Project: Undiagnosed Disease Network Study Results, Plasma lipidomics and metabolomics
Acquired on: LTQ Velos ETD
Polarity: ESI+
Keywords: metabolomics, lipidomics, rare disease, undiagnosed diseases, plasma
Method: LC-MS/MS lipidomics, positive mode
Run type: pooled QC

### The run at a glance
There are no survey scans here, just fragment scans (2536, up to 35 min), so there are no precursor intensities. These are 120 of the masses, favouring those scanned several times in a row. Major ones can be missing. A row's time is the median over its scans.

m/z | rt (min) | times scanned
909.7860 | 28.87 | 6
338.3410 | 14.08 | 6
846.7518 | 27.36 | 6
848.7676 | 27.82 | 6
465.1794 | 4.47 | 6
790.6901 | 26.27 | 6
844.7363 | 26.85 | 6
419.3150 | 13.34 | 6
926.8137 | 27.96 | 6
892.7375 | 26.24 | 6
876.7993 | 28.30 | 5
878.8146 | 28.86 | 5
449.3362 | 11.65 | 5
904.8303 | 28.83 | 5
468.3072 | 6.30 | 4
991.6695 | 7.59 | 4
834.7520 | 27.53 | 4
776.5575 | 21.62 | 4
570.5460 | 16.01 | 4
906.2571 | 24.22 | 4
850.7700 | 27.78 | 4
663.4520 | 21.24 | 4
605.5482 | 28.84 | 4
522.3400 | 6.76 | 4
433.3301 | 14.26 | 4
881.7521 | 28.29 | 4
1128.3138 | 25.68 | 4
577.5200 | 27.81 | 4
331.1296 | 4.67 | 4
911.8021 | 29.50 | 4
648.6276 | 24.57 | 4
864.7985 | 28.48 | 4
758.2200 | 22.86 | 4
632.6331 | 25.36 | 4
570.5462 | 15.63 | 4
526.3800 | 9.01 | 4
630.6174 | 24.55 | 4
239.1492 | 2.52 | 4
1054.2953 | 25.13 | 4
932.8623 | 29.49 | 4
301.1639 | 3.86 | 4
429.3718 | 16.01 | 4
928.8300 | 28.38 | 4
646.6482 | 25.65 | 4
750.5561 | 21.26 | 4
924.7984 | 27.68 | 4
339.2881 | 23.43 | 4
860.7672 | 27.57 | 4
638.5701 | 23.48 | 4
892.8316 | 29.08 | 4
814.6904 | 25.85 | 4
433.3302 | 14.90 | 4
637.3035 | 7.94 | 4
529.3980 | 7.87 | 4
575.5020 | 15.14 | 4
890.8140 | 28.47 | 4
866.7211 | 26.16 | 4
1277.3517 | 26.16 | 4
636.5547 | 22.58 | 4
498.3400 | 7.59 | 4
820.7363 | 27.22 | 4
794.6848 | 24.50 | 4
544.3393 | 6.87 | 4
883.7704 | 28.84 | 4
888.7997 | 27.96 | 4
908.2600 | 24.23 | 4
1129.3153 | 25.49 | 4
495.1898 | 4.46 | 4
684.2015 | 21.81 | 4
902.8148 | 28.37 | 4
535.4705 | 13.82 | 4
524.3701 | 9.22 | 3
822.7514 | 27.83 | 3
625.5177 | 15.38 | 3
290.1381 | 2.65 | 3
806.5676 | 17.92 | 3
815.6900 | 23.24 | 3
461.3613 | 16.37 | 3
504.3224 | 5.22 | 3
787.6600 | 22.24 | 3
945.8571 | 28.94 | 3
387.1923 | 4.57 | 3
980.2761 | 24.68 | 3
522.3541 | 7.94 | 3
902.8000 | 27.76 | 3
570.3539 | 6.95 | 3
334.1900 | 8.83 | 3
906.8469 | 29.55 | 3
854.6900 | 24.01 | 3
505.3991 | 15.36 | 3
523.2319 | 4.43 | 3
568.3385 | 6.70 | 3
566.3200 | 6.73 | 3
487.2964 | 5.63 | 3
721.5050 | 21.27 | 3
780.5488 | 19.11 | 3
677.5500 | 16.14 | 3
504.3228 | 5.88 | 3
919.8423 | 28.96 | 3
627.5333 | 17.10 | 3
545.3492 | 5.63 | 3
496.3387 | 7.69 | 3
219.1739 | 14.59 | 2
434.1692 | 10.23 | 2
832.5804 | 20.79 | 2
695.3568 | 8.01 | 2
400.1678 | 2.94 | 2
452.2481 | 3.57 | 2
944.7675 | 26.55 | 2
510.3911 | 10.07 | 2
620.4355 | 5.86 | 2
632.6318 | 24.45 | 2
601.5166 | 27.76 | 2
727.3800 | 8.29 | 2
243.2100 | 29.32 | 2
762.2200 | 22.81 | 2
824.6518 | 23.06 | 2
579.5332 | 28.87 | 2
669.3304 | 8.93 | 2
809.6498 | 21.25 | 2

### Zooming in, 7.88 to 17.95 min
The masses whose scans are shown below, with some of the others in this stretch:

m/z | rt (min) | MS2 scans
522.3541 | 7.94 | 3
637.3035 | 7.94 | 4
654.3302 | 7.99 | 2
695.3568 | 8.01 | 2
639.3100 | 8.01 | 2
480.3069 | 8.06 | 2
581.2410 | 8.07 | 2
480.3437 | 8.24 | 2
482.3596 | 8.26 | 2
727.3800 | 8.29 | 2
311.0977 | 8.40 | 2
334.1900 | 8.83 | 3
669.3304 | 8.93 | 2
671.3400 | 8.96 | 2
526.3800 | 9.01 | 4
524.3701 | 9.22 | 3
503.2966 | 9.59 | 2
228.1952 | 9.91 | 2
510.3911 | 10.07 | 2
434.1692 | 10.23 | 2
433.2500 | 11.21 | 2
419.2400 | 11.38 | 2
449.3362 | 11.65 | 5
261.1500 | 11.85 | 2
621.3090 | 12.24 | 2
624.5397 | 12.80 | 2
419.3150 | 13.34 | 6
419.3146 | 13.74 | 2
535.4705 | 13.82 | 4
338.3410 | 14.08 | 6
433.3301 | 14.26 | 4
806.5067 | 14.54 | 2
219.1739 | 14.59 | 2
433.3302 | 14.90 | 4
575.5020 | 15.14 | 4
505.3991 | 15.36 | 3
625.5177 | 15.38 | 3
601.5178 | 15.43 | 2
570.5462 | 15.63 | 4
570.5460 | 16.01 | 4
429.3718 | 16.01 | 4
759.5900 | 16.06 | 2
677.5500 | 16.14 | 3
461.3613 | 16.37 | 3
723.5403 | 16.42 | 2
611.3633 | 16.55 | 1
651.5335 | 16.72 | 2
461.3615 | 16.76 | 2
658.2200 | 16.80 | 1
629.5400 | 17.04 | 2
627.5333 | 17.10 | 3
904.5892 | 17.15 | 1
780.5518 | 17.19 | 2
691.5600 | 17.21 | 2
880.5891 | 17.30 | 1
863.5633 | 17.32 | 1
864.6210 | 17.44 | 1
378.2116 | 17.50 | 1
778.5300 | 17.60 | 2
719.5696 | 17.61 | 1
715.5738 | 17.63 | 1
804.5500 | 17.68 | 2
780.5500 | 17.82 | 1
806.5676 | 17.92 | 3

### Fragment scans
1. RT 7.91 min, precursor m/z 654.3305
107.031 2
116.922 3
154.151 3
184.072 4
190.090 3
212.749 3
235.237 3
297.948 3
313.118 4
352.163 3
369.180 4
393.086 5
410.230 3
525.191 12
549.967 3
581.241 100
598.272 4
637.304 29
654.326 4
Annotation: Best ion formula, uncertain: C33H54NO8P2+. Estimated probability 0.58.
Annotated peaks: 393.086 C15H23O8P2+; 581.241 C29H43O8P2+; 637.304 C33H51O8P2+; 654.326 C33H54NO8P2+ (precursor)
Possible structures for C33H50O8P2 [M+NH4]+ (probability): CC(C)(C)c1ccc(OP2(=O)OCC3(CO2)COP(=O)(Oc2ccc(C(C)(C)C)cc2C(C)(C)C)OC3)c(C(C)(C)C)c1 0.33; something else 0.67

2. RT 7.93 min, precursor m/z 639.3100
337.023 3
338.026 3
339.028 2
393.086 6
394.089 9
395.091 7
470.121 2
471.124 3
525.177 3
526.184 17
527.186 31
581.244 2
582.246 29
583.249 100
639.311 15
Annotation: Tentative formulas, best first: C31H47N2O12+, score 0.08. Losses from the precursor: C4H8 to 583.249.

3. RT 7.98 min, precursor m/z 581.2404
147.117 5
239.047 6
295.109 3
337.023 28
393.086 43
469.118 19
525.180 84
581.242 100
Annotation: Tentative formulas, best first: C23H42NaO15+, score 0.42. Losses from the precursor: C4H8 to 525.180. By mass alone: 147.117 C11H15+.

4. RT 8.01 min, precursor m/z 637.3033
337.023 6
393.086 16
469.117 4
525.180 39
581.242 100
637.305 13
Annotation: Best ion formula, uncertain: C33H51O8P2+. Another ion of the same compound would help confirm this. Estimated probability 0.71.
Annotated peaks: 337.023 C11H15O8P2+; 393.086 C15H23O8P2+; 469.117 C21H27O8P2+; 525.180 C25H35O8P2+; 581.242 C29H43O8P2+; 637.305 C33H51O8P2+ (precursor)

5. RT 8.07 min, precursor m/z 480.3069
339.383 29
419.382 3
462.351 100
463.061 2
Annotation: Best ion formula, uncertain: C23H47NO7P+. Some main peaks are unassigned, so the spectrum may be mixed.

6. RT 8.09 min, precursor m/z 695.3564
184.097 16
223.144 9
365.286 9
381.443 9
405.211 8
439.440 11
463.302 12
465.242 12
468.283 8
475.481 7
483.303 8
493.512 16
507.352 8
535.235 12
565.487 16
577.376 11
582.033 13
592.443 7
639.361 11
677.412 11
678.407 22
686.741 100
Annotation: Best ion formula, uncertain: C35H57N2O8P2+. Another ion of the same compound would help confirm this. Some main peaks are unassigned, so the spectrum may be mixed.

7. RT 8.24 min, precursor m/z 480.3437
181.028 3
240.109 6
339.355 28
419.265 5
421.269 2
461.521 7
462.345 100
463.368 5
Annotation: Composition C24H51NO6P+; not identified further. This scan alone may not settle the call.

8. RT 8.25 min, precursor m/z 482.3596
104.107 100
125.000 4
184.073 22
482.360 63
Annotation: Likely the lipid LPC O-16:0 (C24H52NO6P, [M+H]+). Estimated probability 0.84.
Annotated peaks: 104.107 C5H14NO+; 184.073 C5H15NO4P+; 482.360 C24H53NO6P+ (precursor)

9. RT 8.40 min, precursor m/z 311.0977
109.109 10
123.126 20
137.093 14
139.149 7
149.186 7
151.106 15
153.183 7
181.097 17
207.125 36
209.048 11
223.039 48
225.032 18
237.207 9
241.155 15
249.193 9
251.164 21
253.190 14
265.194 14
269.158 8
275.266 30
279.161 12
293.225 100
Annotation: Likely siloxane background ion. This scan alone may not settle the call. Estimated probability 0.93.

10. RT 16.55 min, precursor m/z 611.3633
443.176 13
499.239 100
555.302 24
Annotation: Best ion formula, uncertain: C40H52O3P+. Estimated probability 0.66. Likely class: Benzene and substituted derivatives.
Annotated peaks: 443.176 C28H28O3P+; 499.239 C32H36O3P+; 555.302 C36H44O3P+
Possible structures for C40H51O3P [M+H]+ (probability): CC(C)(C)c1ccc(OP(Oc2ccc(-c3ccccc3)cc2)Oc2ccc(C(C)(C)C)cc2C(C)(C)C)c(C(C)(C)C)c1 (in silico) 0.10; something else 0.90

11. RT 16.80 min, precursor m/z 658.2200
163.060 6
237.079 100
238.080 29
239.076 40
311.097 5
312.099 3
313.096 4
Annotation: Tentative formulas, best first: C29H37N3NaO13+, score 0.37.

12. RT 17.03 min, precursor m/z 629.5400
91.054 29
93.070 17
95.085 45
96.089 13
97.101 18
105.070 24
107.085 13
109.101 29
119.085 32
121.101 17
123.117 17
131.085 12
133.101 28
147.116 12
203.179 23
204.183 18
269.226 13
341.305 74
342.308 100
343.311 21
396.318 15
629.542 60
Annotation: Best ion formula, uncertain: C41H71O4+. Estimated probability 0.82. Likely class: Glycerolipids. The selected precursor is its M+2 isotope peak.

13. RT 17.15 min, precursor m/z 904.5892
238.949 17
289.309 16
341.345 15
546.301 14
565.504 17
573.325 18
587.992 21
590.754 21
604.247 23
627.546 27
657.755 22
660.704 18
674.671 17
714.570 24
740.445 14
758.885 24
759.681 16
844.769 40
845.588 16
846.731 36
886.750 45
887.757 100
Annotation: Best ion formula, uncertain: C47H87NO13P+. Some main peaks are unassigned, so the spectrum may be mixed.

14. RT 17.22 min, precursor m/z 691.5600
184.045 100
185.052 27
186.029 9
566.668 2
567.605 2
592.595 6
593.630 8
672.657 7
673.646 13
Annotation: Likely inorganic or metal-containing ion. This scan alone may not settle the call. Estimated probability 0.69.

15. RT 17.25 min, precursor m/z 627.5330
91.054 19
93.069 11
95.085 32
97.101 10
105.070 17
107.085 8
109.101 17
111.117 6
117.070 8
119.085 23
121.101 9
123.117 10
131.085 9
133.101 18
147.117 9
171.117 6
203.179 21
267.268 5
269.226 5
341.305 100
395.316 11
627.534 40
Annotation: Best ion formula, uncertain: C41H71O4+.
Annotated peaks: 91.054 C7H7+; 93.069 C7H9+; 95.085 C7H11+; 97.101 C7H13+; 105.070 C8H9+; 107.085 C8H11+; 109.101 C8H13+; 111.117 C8H15+; 117.070 C9H9+; 119.085 C9H11+; 121.101 C9H13+; 123.117 C9H15+; 131.085 C10H11+; 133.101 C10H13+; 147.117 C11H15+; 171.117 C13H15+; 203.179 C15H23+; 267.268 C18H35O+; 269.226 C20H29+; 341.305 C21H41O3+; 395.316 C24H43O4+; 627.534 C41H71O4+ (precursor)

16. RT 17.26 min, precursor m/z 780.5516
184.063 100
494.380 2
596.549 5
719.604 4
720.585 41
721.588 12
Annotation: Best ion formula, uncertain: C44H79NO8P+. Some main peaks are unassigned, so the spectrum may be mixed.

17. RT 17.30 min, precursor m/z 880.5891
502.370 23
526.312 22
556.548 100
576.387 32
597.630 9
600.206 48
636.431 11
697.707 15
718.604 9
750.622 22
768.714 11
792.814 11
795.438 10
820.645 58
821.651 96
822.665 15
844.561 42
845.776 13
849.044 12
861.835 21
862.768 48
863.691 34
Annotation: Best ion formula, uncertain: C45H87NO13P+.

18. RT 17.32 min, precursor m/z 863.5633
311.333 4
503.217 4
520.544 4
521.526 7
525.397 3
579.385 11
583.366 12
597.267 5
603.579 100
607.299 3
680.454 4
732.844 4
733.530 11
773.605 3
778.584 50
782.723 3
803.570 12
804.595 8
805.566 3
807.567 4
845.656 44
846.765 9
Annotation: Best ion formula, uncertain: C45H84O13P+. This scan alone may not settle the call.

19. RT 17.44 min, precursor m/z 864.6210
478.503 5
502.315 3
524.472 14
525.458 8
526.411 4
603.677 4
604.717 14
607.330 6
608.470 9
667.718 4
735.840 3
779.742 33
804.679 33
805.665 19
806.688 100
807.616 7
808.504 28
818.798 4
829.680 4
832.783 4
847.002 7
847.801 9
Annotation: Best ion formula, uncertain: C46H90NO11S+. This scan alone may not settle the call. Some main peaks are unassigned, so the spectrum may be mixed.

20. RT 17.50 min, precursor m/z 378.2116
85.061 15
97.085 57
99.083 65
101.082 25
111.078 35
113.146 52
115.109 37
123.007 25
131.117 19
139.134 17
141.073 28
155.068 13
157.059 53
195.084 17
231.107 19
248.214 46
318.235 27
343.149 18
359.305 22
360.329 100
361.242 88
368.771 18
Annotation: By mass alone: 131.117 C6H15N2O+, 101.082 C3H9N4+.

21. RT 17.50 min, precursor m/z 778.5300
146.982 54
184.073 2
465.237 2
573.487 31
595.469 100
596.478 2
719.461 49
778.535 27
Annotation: Best ion formula, uncertain: C42H78NNaO8P+. Estimated probability 0.51. Likely class: Glycerophospholipids.
Annotated peaks: 146.982 C2H5NaO4P+; 719.461 C39H69NaO8P+; 778.535 C42H78NNaO8P+ (precursor)

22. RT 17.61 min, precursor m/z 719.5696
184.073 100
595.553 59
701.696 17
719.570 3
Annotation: A weak lead: SM 34:1;O3, C39H79N2O7P, [M+H]+. This scan alone may not settle the call. Estimated probability 0.67.
Annotated peaks: 184.073 C5H15NO4P+; 719.570 C39H80N2O7P+ (precursor)

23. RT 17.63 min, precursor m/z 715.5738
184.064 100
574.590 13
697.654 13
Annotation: Best ion formula, uncertain: C40H80N2O6P+. Estimated probability 0.58.
Annotated peaks: 574.590 C39H76NO+

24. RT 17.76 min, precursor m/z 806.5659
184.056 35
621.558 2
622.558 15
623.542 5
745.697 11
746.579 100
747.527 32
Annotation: Best ion formula, uncertain: C46H81NO8P+. This scan alone may not settle the call.

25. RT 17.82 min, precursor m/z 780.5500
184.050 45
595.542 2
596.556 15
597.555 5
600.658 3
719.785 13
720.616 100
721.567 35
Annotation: Best ion formula, uncertain: C42H80NNaO8P+. Some main peaks are unassigned, so the spectrum may be mixed.

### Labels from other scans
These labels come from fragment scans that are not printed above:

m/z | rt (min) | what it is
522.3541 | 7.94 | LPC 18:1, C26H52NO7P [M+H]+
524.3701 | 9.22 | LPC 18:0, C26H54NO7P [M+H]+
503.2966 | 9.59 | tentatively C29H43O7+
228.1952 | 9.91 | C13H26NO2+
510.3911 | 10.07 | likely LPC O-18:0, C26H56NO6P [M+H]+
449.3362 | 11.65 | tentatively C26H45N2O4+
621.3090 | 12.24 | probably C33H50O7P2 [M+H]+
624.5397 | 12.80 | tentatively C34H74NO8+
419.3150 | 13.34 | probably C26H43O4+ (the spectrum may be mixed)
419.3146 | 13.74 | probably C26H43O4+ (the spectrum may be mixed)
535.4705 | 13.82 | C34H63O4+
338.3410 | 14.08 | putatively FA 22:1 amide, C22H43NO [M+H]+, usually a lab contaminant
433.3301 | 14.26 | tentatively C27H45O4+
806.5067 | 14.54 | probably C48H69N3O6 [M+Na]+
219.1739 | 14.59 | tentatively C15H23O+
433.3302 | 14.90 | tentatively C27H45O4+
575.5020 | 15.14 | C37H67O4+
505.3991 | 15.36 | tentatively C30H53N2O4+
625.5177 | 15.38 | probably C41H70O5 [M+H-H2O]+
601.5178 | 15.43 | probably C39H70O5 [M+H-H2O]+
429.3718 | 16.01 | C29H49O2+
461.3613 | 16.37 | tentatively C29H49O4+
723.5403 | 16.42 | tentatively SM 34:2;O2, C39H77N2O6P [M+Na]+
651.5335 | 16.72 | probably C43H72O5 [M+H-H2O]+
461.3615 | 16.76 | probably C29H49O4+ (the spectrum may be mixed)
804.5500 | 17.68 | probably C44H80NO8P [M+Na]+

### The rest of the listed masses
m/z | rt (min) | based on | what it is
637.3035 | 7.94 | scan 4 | tentatively C33H51O8P2+
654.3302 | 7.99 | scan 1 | tentatively C33H54NO8P2+
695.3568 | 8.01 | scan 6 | tentatively C35H57N2O8P2+ (the spectrum may be mixed)
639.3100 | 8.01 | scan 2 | no label
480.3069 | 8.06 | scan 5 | tentatively C23H47NO7P+ (the spectrum may be mixed)
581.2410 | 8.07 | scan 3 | no label
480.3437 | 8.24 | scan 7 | probably C24H51NO6P+
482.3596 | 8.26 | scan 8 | likely LPC O-16:0, C24H52NO6P [M+H]+
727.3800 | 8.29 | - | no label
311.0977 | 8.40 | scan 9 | probably a siloxane background ion
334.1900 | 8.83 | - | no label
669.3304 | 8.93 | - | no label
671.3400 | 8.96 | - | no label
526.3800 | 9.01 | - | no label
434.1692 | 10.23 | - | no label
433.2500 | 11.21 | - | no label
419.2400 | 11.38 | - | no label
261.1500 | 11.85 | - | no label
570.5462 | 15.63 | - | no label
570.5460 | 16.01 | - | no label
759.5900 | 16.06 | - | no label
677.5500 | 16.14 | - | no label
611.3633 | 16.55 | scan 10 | tentatively C40H52O3P+
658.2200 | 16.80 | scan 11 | no label
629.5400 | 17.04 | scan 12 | perhaps an isotope peak of C41H71O4+
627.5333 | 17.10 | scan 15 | tentatively C41H71O4+
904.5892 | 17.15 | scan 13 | tentatively C47H87NO13P+ (the spectrum may be mixed)
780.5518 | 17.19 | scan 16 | tentatively C44H79NO8P+ (the spectrum may be mixed)
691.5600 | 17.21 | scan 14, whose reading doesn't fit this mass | no label
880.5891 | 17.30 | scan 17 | tentatively C45H87NO13P+
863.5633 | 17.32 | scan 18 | tentatively C45H84O13P+
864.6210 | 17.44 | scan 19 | tentatively C46H90NO11S+ (the spectrum may be mixed)
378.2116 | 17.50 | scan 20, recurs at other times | no label (perhaps background, or a peak's tail)
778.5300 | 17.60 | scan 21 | tentatively C42H78NNaO8P+
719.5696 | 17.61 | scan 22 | tentatively SM 34:1;O3, C39H79N2O7P [M+H]+
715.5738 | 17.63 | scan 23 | tentatively C40H80N2O6P+
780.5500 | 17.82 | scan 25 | tentatively C42H80NNaO8P+ (the spectrum may be mixed)
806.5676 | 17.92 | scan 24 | tentatively C46H81NO8P+